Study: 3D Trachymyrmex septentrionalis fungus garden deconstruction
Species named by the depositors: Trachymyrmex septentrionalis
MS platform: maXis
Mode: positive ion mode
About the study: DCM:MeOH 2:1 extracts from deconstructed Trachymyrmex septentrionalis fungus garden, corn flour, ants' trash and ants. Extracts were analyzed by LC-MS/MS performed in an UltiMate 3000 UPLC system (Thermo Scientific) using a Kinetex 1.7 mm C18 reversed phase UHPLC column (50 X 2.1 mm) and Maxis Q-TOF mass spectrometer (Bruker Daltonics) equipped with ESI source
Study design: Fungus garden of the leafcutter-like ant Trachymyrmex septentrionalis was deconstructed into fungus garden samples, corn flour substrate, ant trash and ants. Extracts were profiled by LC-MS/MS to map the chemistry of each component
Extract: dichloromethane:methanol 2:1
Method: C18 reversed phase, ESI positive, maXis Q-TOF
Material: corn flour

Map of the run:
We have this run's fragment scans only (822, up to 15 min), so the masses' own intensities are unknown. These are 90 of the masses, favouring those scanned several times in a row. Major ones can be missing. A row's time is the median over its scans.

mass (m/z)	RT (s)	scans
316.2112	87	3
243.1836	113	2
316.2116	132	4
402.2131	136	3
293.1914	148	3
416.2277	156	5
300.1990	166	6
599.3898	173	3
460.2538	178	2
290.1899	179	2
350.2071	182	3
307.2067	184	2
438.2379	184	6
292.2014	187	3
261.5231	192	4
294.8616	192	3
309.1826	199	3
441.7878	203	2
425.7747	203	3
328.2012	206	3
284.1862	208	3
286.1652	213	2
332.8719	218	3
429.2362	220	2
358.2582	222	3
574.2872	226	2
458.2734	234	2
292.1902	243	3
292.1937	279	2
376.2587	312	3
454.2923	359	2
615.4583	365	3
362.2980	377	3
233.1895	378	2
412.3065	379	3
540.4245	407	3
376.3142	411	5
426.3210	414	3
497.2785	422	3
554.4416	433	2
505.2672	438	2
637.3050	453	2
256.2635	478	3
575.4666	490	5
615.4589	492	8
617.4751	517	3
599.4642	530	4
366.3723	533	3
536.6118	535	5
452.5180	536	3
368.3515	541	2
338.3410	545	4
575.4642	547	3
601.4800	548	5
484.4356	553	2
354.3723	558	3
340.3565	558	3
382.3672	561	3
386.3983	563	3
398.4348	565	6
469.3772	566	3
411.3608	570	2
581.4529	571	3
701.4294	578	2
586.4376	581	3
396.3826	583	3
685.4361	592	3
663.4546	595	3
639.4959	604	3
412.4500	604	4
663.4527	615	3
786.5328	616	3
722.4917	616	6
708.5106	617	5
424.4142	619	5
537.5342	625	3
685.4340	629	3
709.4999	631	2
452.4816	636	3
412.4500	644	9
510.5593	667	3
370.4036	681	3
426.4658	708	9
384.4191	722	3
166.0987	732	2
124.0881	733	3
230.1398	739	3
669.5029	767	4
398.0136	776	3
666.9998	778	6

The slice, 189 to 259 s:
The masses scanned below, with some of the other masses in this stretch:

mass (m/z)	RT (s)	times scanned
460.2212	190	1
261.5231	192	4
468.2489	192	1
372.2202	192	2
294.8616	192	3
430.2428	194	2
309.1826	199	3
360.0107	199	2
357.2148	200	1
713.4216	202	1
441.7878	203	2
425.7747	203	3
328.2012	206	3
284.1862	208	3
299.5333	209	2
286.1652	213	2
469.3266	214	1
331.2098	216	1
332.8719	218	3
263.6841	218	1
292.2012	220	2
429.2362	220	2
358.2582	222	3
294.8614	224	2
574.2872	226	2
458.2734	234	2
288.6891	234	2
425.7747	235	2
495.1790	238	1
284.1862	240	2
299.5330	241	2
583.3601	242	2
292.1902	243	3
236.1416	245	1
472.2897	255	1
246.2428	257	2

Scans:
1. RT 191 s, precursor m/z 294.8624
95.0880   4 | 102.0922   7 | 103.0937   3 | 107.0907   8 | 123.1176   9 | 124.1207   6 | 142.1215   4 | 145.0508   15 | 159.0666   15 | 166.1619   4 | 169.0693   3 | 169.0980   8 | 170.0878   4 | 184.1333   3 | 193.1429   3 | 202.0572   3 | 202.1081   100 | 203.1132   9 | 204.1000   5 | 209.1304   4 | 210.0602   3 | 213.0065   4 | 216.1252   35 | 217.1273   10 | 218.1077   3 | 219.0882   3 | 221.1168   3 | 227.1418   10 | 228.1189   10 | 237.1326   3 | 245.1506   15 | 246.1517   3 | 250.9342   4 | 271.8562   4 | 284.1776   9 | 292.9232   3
Formula: undetermined. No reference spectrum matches.

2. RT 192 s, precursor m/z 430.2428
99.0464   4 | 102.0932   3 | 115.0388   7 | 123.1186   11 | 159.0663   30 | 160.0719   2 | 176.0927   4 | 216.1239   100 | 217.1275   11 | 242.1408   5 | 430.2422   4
Likely COC(=O)CCC(=O)OCCN1C(C)(C)CC(OC(=O)CCC(=O)OC)CC1(C)C (C21H35NO8, [M+H]+). Class: Carboxylic acids and derivatives.
Structure candidates for C21H35NO8 [M+H]+, most likely first: COC(=O)CCC(=O)OCCN1C(C)(C)CC(OC(=O)CCC(=O)OC)CC1(C)C (0.78); something else (0.22)
Peak assignments: 115.0388 C5H7O3+ (*C(=O)CCC(=O)OC); 159.0663 C7H11O4+ (*CCOC(=O)CCC(=O)OC); 216.1239 C10H18NO4+; 242.1408 C12H20NO4+; 430.2422 C21H36NO8+ (precursor)

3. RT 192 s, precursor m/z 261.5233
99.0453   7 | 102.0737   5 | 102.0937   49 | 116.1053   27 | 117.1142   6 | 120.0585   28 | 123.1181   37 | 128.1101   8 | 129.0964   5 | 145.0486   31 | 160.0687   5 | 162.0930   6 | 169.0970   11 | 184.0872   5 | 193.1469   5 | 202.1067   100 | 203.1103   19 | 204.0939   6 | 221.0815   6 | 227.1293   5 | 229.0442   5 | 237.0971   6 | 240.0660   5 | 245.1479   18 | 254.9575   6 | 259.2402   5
Formula: undetermined. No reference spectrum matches.

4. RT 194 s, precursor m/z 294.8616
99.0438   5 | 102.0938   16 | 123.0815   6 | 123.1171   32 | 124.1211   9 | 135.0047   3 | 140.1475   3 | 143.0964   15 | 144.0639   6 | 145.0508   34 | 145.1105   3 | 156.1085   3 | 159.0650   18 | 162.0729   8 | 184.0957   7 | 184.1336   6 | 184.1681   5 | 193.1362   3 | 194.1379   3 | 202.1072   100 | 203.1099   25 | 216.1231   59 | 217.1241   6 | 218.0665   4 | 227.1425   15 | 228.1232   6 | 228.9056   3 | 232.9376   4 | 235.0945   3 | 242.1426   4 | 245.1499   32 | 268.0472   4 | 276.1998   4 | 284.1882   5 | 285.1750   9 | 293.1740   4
Formula: undetermined. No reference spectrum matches.

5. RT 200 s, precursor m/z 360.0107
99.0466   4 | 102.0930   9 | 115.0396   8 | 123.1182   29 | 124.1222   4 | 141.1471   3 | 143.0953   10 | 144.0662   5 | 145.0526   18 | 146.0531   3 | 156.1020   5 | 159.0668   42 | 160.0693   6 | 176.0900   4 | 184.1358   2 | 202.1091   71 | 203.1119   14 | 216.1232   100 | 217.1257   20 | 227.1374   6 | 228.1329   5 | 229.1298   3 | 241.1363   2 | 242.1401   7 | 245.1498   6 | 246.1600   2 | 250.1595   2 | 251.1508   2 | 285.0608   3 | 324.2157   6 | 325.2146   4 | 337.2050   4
Low-mass fragments fit 123.1182 C9H15+, 115.0396 C5H7O3+. Formula: undetermined. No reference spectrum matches.

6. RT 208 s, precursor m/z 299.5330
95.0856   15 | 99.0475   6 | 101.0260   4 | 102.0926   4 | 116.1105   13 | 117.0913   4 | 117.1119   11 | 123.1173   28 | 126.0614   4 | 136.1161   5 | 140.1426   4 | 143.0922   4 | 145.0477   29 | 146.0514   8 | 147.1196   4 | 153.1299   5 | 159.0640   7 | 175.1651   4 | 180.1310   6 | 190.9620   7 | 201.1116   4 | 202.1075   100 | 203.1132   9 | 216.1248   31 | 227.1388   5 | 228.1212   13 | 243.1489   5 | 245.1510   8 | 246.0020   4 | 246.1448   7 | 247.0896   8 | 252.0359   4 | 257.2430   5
Low-mass fragments fit 95.0856 C7H11+. Formula: undetermined. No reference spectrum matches.

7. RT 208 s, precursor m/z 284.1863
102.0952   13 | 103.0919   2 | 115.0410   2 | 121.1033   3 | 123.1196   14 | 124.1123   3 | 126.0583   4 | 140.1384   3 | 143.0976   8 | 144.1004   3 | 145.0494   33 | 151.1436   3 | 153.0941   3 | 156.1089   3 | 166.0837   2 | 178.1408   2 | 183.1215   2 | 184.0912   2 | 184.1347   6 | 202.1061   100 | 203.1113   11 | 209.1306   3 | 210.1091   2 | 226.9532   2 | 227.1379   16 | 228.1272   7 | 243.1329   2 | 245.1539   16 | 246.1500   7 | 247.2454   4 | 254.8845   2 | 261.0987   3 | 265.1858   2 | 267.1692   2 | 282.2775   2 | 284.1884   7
Composition C15H26NO4+; not identified further. This scan alone may not settle the call.

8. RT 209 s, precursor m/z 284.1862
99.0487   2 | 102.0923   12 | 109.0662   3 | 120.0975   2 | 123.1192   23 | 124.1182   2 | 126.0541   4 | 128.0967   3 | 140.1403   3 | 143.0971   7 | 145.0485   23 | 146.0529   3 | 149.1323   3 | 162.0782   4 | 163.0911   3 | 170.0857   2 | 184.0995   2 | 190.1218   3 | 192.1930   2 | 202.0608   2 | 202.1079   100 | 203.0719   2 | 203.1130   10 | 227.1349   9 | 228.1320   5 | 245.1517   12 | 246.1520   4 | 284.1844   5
Composition C15H26NO4+; not identified further. This scan alone may not settle the call.
Peak assignments: 102.0923 C5H12NO+; 202.1079 C9H16NO4+ (C6H10 lost); 284.1844 C15H26NO4+ (precursor)

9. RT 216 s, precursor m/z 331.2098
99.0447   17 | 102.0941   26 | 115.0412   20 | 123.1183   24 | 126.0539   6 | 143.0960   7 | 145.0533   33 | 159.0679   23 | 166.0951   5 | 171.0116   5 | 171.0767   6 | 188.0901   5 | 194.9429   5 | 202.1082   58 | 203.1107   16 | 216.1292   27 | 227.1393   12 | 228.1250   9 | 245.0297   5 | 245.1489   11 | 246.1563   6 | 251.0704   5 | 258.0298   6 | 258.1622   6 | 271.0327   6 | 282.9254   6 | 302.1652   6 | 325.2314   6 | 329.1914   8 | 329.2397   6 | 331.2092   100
Low-mass fragments fit 123.1183 C9H15+. Formula: undetermined. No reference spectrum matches.

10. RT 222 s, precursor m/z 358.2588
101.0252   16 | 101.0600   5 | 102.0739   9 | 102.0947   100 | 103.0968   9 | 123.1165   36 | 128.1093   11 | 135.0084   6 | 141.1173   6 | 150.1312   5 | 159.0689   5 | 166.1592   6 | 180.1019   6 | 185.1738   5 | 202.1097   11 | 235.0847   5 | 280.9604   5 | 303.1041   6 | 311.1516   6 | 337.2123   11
Tentative composition C19H36NO5+. This scan alone may not settle the call. Some main peaks are unassigned, so the spectrum may be mixed.

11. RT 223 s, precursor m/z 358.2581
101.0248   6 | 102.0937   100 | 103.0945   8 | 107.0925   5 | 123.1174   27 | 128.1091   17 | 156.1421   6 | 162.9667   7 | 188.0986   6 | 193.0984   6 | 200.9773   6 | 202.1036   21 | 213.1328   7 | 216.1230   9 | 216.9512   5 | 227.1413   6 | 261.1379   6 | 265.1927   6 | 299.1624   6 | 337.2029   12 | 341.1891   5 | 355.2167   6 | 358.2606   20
Tentative composition C19H36NO5+. This scan alone may not settle the call. Some main peaks are unassigned, so the spectrum may be mixed.

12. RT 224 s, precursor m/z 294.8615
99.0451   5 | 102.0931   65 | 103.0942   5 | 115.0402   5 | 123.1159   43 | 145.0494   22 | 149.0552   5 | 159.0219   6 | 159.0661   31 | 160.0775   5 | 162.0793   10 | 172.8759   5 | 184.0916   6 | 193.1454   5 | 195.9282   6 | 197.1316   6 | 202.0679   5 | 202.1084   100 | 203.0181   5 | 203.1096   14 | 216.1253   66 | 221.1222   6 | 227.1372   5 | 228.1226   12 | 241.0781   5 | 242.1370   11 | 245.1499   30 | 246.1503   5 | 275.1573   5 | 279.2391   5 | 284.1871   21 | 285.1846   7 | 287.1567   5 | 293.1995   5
Formula: undetermined. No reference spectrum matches.

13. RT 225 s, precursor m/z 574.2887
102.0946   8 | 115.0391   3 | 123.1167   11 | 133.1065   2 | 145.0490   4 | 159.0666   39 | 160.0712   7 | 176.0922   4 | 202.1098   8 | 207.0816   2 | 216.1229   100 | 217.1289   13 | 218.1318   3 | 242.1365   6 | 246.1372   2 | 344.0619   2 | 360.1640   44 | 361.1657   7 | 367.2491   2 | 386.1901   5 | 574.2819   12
Tentative composition C27H44NO12+.
Peak assignments: 123.1167 C9H15+; 145.0490 C6H9O4+; 159.0666 C7H11O4+; 216.1229 C10H18NO4+; 574.2819 C27H44NO12+ (precursor)

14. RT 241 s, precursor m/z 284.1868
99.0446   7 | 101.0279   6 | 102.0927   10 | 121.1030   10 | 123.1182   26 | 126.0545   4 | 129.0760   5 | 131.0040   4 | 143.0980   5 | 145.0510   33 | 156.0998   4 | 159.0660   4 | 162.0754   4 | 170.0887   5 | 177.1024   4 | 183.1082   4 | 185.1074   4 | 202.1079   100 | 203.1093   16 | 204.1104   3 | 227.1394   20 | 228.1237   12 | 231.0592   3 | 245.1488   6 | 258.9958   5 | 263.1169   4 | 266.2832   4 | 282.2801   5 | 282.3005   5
Composition C15H26NO4+; not identified further. This scan alone may not settle the call.
Peak assignments: 99.0446 C5H7O2+; 102.0927 C5H12NO+; 123.1182 C9H15+; 126.0545 C6H8NO2+; 145.0510 C6H9O4+; 159.0660 C7H11O4+; 202.1079 C9H16NO4+ (C6H10 lost); 228.1237 C11H18NO4+ (C4H8 lost)

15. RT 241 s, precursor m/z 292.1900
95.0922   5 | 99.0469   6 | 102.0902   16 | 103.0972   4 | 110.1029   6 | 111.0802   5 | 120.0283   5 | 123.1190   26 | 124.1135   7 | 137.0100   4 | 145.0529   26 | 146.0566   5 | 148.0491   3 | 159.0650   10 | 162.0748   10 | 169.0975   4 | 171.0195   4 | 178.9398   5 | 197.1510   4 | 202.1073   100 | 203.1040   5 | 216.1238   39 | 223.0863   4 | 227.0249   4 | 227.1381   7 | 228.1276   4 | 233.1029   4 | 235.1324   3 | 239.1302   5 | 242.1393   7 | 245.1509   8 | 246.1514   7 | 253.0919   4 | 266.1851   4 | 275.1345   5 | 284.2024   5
Tentative composition C17H26NO3+. Some main peaks are unassigned, so the spectrum may be mixed.

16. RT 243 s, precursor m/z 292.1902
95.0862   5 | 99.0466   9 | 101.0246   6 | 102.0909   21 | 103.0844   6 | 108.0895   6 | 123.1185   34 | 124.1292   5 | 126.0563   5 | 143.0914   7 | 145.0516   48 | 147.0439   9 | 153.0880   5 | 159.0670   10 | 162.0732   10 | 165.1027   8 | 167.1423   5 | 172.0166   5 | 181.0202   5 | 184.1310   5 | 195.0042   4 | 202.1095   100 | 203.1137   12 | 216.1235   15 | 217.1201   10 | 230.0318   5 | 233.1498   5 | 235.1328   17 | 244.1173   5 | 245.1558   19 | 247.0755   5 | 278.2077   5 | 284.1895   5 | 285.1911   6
Low-mass fragments fit 101.0246 C4H5O3+, 95.0862 C7H11+. Formula: undetermined. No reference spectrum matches.

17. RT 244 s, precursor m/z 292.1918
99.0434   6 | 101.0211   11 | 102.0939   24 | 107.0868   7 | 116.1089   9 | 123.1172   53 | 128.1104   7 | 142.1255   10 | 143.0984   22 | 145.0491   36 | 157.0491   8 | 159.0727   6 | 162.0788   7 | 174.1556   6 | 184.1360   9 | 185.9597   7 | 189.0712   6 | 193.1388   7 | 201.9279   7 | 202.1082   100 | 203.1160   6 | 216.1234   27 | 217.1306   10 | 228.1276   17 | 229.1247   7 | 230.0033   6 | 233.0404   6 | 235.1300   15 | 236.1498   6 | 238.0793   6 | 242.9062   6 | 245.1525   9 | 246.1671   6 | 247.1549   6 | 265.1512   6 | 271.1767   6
Low-mass fragments fit 123.1172 C9H15+, 107.0868 C8H11+. Formula: undetermined. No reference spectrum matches.

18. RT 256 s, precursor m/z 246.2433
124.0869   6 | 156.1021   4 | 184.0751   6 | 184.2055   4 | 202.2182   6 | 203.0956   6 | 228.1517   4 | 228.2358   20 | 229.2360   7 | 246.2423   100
Tentative composition C14H32NO2+.

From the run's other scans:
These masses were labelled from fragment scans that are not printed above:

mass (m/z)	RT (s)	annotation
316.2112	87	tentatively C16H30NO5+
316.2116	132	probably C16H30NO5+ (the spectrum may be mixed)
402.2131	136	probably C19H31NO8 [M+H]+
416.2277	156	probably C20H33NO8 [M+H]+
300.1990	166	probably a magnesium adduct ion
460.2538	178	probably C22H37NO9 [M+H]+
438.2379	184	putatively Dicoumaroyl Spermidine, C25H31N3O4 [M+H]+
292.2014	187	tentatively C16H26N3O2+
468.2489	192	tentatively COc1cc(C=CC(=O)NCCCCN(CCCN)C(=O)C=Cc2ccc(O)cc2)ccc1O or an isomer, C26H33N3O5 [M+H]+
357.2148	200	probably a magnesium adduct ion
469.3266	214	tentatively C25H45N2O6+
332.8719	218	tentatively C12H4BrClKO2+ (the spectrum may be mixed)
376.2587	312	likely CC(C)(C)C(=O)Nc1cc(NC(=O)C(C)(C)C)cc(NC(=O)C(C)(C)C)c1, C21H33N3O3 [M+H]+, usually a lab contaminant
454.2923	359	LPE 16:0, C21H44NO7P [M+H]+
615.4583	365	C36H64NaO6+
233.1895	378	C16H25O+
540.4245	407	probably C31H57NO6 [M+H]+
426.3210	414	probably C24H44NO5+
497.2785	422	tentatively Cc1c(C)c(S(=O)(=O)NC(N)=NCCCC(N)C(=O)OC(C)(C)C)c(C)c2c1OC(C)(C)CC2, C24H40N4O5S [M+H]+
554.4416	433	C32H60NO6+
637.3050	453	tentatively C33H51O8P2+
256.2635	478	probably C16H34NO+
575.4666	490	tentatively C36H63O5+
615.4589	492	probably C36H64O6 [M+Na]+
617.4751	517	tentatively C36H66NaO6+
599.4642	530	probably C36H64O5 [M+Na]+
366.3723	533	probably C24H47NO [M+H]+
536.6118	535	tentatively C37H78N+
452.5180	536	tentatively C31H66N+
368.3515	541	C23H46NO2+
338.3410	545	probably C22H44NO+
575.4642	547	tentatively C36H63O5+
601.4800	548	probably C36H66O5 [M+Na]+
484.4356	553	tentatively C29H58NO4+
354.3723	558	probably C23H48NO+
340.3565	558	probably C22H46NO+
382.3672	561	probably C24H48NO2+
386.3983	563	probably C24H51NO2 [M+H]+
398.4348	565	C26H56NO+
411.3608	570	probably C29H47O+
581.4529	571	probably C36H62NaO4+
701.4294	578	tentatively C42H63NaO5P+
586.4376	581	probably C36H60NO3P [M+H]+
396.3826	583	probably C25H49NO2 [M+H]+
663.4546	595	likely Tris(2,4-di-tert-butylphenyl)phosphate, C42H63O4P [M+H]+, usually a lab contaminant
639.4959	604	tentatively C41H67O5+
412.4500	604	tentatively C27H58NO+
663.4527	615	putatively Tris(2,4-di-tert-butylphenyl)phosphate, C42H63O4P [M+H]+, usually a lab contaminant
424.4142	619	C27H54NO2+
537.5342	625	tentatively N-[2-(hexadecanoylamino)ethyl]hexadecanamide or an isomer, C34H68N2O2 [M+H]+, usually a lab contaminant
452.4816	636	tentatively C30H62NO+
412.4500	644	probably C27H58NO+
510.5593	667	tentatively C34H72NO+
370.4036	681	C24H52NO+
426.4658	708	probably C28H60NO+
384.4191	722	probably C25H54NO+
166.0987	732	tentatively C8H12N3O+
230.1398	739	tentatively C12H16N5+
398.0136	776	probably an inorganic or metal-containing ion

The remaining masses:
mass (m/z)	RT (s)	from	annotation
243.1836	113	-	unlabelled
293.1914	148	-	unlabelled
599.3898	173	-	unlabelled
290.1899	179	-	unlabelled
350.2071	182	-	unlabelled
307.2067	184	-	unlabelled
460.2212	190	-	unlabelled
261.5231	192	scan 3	unlabelled
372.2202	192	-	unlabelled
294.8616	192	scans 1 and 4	unlabelled
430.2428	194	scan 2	likely COC(=O)CCC(=O)OCCN1C(C)(C)CC(OC(=O)CCC(=O)OC)CC1(C)C, C21H35NO8 [M+H]+, usually a lab contaminant
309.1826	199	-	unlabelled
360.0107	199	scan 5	unlabelled
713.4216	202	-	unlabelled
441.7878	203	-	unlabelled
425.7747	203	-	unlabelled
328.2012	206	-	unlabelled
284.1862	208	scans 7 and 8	probably C15H26NO4+
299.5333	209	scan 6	unlabelled
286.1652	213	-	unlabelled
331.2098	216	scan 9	unlabelled
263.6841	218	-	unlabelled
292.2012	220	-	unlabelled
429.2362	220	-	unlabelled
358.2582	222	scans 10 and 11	tentatively C19H36NO5+ (the spectrum may be mixed)
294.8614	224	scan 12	unlabelled
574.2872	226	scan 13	tentatively C27H44NO12+
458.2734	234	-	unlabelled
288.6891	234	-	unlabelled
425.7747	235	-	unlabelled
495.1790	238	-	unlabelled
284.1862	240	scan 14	probably C15H26NO4+
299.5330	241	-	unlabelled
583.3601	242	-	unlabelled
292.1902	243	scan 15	tentatively C17H26NO3+ (the spectrum may be mixed)
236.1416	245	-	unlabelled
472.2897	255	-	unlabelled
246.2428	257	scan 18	tentatively C14H32NO2+
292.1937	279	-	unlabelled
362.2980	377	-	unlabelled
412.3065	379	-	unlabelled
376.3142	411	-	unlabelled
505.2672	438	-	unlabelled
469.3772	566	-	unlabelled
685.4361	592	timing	probably [M+Na]+ of the molecule that gives 663.4546 (likely Tris(2,4-di-tert-butylphenyl)phosphate), usually a lab contaminant
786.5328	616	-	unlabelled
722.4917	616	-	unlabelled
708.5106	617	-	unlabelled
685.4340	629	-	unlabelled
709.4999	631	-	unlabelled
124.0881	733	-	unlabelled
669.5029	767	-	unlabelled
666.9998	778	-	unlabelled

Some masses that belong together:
- At 595 s, 2 masses probably come from one molecule, likely Tris(2,4-di-tert-butylphenyl)phosphate (C42H63O4P), usually a lab contaminant: 663.4546 [M+H]+ and 685.4361 [M+Na]+.